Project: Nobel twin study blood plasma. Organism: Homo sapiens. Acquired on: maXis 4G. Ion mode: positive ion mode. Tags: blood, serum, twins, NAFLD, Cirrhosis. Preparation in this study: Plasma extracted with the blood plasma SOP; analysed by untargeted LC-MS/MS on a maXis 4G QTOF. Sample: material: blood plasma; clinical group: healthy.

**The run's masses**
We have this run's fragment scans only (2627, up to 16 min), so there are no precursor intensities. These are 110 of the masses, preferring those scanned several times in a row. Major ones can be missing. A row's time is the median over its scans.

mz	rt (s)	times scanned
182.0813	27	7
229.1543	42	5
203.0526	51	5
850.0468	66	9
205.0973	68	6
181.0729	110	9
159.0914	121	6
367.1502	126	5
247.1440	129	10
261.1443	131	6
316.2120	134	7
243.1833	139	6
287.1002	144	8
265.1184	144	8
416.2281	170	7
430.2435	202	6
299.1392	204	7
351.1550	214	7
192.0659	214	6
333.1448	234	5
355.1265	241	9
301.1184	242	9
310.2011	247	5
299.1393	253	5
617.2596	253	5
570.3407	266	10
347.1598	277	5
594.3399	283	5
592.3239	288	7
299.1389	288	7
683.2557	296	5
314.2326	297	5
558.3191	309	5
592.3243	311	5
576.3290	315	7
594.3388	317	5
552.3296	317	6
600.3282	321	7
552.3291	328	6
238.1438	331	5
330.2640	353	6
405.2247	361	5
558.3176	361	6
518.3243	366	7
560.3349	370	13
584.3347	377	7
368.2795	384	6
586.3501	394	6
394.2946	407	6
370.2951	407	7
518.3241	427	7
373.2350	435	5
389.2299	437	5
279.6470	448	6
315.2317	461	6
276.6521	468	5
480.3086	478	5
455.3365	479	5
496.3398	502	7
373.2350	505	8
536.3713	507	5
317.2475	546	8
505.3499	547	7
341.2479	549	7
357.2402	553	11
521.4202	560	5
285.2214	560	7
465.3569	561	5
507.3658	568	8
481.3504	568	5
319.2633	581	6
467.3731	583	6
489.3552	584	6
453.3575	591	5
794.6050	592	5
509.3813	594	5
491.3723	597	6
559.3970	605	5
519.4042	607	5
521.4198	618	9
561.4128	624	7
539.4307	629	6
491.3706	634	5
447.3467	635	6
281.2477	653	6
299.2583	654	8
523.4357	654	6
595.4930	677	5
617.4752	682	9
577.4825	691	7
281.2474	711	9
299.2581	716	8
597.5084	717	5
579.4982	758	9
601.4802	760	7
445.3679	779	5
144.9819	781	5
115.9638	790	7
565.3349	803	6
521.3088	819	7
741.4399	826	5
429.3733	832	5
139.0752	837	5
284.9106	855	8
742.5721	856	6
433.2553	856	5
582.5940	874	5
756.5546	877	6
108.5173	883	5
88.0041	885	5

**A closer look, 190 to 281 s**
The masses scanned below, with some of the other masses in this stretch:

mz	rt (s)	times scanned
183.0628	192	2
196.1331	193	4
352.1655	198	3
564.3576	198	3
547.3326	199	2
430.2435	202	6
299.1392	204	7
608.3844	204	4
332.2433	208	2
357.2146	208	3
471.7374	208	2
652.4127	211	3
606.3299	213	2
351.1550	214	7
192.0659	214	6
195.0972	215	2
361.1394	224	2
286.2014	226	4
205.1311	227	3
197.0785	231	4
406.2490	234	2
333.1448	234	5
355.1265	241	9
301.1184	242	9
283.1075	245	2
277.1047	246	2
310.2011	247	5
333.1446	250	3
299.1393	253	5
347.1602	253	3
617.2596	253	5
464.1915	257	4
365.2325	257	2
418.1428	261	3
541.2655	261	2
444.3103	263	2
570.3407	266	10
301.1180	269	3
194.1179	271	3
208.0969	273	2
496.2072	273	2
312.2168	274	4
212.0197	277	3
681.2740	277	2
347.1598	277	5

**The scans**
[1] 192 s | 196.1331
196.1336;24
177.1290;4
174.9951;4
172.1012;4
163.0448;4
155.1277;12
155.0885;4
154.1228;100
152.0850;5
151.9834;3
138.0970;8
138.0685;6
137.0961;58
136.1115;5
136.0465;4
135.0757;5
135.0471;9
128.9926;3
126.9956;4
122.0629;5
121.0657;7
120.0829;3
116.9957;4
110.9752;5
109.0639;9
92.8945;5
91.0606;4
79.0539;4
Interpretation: Composition C11H18NO2+; not identified further.
Peaks:
196.1336: C11H18NO2+ precursor
154.1228: C9H16NO+ (loss of C2H2O)
137.0961: C9H13O+ (loss of C2H5NO)
136.1115: C9H14N+ (loss of C2H4O2)
109.0639: C7H9O+ (loss of C4H9NO)
79.0539: C6H7+

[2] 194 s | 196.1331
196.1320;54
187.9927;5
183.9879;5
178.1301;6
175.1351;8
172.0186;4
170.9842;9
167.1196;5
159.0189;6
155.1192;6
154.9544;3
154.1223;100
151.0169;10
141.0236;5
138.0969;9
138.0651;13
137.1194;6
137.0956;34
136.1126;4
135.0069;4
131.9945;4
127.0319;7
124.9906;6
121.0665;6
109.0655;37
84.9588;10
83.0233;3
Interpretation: Composition C11H18NO2+; not identified further.
Peaks:
196.1320: C11H18NO2+ precursor
154.1223: C9H16NO+ (loss of C2H2O)
137.0956: C9H13O+ (loss of C2H5NO)
136.1126: C9H14N+ (loss of C2H4O2)
109.0655: C7H9O+ (loss of C4H9NO)

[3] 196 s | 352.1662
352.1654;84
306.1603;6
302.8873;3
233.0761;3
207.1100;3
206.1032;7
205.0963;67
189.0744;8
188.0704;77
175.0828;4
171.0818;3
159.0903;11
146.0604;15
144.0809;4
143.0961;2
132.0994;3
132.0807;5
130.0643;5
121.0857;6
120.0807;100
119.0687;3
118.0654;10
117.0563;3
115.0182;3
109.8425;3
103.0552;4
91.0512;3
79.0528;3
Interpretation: Level 3: C20H21N3O3 | [M+H]+ | H-phe-trp-oh or isomer | C(c1c[nH]c2ccccc12)C(NC(=O)C(N)Cc1ccccc1)C(=O)O. Compound class: Organic acids and derivatives > Carboxylic acids and derivatives.
Peaks:
352.1654: C20H22N3O3+ precursor
306.1603: C19H20N3O+ (loss of CH2O2)
205.0963: C11H13N2O2+
188.0704: C11H10NO2+
146.0604: C9H8NO+
130.0643: C9H8N+
120.0807: C8H10N+

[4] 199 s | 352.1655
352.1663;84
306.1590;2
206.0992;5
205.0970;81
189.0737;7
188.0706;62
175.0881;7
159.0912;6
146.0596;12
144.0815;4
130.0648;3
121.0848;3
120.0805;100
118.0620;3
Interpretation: Level 2: H-phe-trp-oh | C20H21N3O3 | [M+H]+ | c1(CC(N)C(=O)NC(Cc2c[nH]c3ccccc23)C(=O)O)ccccc1.
Peaks:
352.1663: C20H22N3O3+ precursor
306.1590: C19H20N3O+ (loss of CH2O2)
205.0970: C11H13N2O2+
188.0706: C11H10NO2+
159.0912: C10H11N2+ tryptophan immonium
146.0596: C9H8NO+
130.0648: C9H8N+ indolylmethyl (quinolinium)
120.0805: C8H10N+ phenylalanine immonium

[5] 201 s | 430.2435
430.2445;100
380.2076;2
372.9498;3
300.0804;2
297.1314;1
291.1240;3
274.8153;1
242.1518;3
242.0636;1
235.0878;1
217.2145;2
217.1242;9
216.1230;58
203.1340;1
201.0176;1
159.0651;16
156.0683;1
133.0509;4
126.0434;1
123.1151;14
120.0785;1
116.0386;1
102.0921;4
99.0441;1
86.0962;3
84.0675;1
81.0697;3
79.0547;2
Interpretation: C21H36NO8+; most likely C21H35NO8 as [M+H]+. No structure assigned.
Chance of each structure for C21H35NO8 [M+H]+:
51% COC(=O)CCC(=O)OCCN1C(C)(C)CC(OC(=O)CCC(=O)OC)CC1(C)C
49% none of these
Peaks:
430.2445: C21H36NO8+ precursor
216.1230: C10H18NO4+
159.0651: C7H11O4+
102.0921: C5H12NO+
86.0962: C5H12N+
81.0697: C6H9+

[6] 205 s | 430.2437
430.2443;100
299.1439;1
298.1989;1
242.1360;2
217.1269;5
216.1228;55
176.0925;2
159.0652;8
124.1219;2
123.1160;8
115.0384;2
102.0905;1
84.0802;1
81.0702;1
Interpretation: C21H36NO8+; most likely C21H35NO8 as [M+H]+. No structure assigned. Likely class: Carboxylic acids and derivatives.
Chance of each structure for C21H35NO8 [M+H]+:
55% COC(=O)CCC(=O)OCCN1C(C)(C)CC(OC(=O)CCC(=O)OC)CC1(C)C
45% none of these
Peaks:
430.2443: C21H36NO8+ precursor
216.1228: C10H18NO4+
159.0652: C7H11O4+
123.1160: C9H15+

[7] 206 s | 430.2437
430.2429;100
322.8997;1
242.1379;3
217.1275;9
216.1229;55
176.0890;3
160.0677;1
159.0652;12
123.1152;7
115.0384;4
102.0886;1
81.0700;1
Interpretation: C21H36NO8+; most likely C21H35NO8 as [M+H]+. No structure assigned. Likely class: Carboxylic acids and derivatives.
Chance of each structure for C21H35NO8 [M+H]+:
54% COC(=O)CCC(=O)OCCN1C(C)(C)CC(OC(=O)CCC(=O)OC)CC1(C)C
46% none of these
Peaks:
430.2429: C21H36NO8+ precursor
242.1379: C12H20NO4+
216.1229: C10H18NO4+
159.0652: C7H11O4+
115.0384: C5H7O3+

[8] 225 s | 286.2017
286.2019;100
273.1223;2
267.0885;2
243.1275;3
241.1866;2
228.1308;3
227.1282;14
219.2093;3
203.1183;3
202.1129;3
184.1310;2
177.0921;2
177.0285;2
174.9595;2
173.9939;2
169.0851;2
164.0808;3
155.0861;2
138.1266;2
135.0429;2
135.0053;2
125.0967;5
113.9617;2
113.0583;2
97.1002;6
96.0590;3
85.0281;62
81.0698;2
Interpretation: [M+H]+ of CAR 8:1, C15H27NO4 (rule-based lipid annotation).
Peaks:
286.2019: C15H28NO4+ precursor
227.1282: C12H19O4+ (loss of C3H9N)
125.0967: C8H13O+
97.1002: C7H13+
85.0281: C4H5O2+

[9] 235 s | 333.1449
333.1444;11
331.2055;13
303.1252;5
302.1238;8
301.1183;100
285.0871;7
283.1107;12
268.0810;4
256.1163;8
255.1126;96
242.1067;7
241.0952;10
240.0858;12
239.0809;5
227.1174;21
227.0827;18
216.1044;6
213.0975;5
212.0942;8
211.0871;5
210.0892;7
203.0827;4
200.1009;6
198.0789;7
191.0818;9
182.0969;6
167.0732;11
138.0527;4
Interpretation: C17H21N2O5+; most likely C17H20N2O5 as [M+H]+. No structure assigned.
Peaks:
333.1444: C17H21N2O5+ precursor
301.1183: C16H17N2O4+ (loss of CH4O)
285.0871: C15H13N2O4+
255.1126: C15H15N2O2+ (loss of C2H6O3)
240.0858: C11H14NO5+ (loss of C6H7N)
239.0809: C14H11N2O2+
227.1174: C14H15N2O+
211.0871: C13H11N2O+
191.0818: C10H11N2O2+
182.0969: C13H12N+
167.0732: C12H9N+•

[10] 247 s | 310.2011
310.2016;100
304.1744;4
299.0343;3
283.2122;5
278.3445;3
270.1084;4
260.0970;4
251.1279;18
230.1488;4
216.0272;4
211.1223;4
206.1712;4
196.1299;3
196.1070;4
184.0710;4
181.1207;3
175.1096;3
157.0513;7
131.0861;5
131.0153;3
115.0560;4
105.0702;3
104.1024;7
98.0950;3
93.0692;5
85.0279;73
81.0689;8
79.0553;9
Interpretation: Composition C17H28NO4+; not identified further.
Peaks:
310.2016: C17H28NO4+ precursor
251.1279: C14H19O4+ (loss of C3H9N)
131.0861: C10H11+
105.0702: C8H9+
93.0692: C7H9+
85.0279: C4H5O2+
81.0689: C6H9+

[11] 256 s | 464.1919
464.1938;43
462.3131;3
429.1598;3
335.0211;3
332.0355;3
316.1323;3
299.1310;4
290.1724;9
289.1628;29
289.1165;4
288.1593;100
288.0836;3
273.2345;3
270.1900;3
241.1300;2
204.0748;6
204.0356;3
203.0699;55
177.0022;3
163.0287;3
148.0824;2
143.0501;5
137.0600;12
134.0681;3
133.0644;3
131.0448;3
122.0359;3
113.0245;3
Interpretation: C23H30NO9+; most likely C23H29NO9 as [M+H]+. No structure assigned. Likely class: Organooxygen compounds.
Chance of each structure for C23H29NO9 [M+H]+:
20% COc1cc(C=CC=CC(=O)N2CCCCC2)ccc1OC1OC(C(=O)O)C(O)C(O)C1O (in silico)
80% none of these
Peaks:
464.1938: C23H30NO9+ precursor
288.1593: C17H22NO3+
203.0699: C12H11O3+
137.0600: C8H9O2+

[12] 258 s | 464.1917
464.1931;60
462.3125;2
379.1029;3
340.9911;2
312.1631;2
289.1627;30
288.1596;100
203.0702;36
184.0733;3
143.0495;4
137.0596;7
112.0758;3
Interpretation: C23H30NO9+; most likely C23H29NO9 as [M+H]+. No structure assigned. Likely class: Organooxygen compounds.
Chance of each structure for C23H29NO9 [M+H]+:
20% COc1cc(C=CC=CC(=O)N2CCCCC2)ccc1OC1OC(C(=O)O)C(O)C(O)C1O (in silico)
80% none of these
Peaks:
464.1931: C23H30NO9+ precursor
288.1596: C17H22NO3+
203.0702: C12H11O3+
143.0495: C10H7O+
137.0596: C8H9O2+

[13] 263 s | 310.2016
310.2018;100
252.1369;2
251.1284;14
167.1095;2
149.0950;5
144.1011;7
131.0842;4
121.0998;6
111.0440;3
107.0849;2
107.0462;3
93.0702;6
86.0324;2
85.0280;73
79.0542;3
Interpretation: Level 3: CAR 10:3 | C17H27NO4 | [M+H]+.
Peaks:
310.2018: C17H28NO4+ precursor
251.1284: C14H19O4+ (loss of C3H9N)
149.0950: C10H13O+
144.1011: C7H14NO2+
93.0702: C7H9+
85.0280: C4H5O2+

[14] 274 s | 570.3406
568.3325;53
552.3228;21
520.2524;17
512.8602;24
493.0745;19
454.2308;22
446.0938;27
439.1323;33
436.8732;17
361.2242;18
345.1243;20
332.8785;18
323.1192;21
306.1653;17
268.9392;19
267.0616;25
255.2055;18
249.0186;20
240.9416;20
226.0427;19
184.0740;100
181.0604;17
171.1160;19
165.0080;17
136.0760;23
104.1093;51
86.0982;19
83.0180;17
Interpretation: By mass alone: 171.1160 C13H15+, 136.0760 C8H10NO+. Often a marker: 136.0760 (tyrosine immonium); isomers are possible. No confident formula. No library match.

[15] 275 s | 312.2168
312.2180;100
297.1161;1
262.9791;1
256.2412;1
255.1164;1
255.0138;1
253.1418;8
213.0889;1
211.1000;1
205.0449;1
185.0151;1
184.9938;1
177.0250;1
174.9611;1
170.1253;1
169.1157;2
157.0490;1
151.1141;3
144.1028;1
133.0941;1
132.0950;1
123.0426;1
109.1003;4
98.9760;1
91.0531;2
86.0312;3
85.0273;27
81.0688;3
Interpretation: Lipid: CAR 10:2 (C17H29NO4, [M+H]+).
Peaks:
312.2180: C17H30NO4+ precursor
157.0490: C7H9O4+
109.1003: C8H13+
81.0688: C6H9+

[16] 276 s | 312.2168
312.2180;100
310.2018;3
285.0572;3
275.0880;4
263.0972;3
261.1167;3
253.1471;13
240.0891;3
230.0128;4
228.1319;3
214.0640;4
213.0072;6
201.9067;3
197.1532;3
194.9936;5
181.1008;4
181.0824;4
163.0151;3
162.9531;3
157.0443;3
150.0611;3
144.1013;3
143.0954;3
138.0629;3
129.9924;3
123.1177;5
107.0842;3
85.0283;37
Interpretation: Composition C17H30NO4+; not identified further.

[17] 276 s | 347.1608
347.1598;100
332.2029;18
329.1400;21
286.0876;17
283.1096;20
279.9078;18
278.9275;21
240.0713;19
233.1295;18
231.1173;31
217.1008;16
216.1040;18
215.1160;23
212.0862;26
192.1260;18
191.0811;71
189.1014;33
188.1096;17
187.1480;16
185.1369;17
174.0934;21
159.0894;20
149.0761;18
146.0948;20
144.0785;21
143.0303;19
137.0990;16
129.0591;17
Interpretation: Composition C18H23N2O5+; not identified further. A better scan would help confirm this.

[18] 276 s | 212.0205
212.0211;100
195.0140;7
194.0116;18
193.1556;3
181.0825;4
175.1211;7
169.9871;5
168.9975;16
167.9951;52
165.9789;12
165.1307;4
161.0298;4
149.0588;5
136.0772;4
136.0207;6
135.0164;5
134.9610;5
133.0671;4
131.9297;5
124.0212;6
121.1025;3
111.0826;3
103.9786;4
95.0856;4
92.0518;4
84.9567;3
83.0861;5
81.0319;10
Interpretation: Precursor loses C2H6O to 165.9789. No confident formula. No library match.

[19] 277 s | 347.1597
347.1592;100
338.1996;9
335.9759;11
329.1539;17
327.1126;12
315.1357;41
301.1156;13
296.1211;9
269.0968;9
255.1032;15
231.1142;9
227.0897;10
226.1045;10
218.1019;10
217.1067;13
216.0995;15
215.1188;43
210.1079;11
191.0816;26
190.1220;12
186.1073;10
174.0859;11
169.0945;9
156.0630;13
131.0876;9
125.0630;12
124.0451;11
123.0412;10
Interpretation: Composition C18H23N2O5+; not identified further. A better scan would help confirm this.

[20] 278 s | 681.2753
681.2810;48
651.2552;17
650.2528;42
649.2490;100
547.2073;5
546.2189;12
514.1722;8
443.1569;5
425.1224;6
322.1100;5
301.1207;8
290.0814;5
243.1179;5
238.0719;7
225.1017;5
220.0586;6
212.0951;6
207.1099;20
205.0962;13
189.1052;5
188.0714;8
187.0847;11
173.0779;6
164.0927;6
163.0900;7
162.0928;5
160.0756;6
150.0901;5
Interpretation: Precursor loses CH4O to 649.2490. By mass alone: 164.0927 C7H10N5+. No confident formula. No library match.

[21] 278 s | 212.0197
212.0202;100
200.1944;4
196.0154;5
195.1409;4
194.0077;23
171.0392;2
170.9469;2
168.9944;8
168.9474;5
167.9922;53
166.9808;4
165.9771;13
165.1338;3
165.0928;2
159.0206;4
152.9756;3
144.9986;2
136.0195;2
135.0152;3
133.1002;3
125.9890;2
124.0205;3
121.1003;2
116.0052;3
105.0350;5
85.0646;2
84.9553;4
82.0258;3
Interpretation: Composition C9H10NOS2+; not identified further. A better scan would help confirm this.

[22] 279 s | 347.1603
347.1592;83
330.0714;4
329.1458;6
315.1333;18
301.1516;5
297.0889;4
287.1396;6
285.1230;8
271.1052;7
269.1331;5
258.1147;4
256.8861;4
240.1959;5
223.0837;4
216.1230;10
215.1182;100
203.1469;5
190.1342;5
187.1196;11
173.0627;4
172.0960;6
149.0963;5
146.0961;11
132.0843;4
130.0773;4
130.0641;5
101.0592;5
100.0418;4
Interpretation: C18H23N2O5+; most likely C18H22N2O5 as [M+H]+. No structure assigned.
Peaks:
347.1592: C18H23N2O5+ precursor
315.1333: C17H19N2O4+ (loss of CH4O)
287.1396: C16H19N2O3+ (loss of C2H4O2)
285.1230: C16H17N2O3+ (loss of C2H6O2)
215.1182: C13H15N2O+
172.0960: C8H14NO3+
149.0963: C10H13O+
146.0961: C10H12N+
130.0641: C9H8N+
101.0592: C5H9O2+

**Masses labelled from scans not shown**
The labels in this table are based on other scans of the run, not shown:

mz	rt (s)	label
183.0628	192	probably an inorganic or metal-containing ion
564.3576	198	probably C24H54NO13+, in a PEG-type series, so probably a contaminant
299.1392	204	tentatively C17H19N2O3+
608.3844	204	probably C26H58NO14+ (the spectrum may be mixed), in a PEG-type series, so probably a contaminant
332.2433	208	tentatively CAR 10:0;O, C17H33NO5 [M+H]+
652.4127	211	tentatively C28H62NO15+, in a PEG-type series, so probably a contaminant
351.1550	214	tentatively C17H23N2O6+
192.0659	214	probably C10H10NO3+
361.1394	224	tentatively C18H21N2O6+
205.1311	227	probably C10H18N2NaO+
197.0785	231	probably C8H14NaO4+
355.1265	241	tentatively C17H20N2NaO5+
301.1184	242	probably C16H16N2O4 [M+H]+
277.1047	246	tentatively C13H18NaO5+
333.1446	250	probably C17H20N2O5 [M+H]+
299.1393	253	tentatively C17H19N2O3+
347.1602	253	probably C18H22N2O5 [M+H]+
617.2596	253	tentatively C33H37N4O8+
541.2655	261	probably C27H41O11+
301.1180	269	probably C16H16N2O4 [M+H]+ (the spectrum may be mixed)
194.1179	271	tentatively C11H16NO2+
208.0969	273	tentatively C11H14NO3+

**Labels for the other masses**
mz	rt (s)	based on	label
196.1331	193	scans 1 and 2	C11H18NO2+
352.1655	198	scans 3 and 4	putatively H-phe-trp-oh, C20H21N3O3 [M+H]+
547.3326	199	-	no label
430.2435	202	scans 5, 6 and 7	probably C21H35NO8 [M+H]+
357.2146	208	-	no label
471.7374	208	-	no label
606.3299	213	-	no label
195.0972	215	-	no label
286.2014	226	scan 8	CAR 8:1, C15H27NO4 [M+H]+
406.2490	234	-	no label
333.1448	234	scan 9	probably C17H20N2O5 [M+H]+
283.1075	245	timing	probably [M+H-H2O]+ of the molecule that gives 301.1184 (C16H16N2O4)
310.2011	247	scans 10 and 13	CAR 10:3, C17H27NO4 [M+H]+
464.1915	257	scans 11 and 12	probably C23H29NO9 [M+H]+
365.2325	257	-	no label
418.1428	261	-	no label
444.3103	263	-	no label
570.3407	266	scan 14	no label
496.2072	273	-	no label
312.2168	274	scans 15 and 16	CAR 10:2, C17H29NO4 [M+H]+
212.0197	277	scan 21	probably C9H10NOS2+
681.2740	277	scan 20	no label
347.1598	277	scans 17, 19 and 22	probably C18H22N2O5 [M+H]+

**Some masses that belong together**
- At 242 s, 2 masses probably come from one molecule, C16H16N2O4: 301.1184 [M+H]+ and 283.1075 [M+H-H2O]+.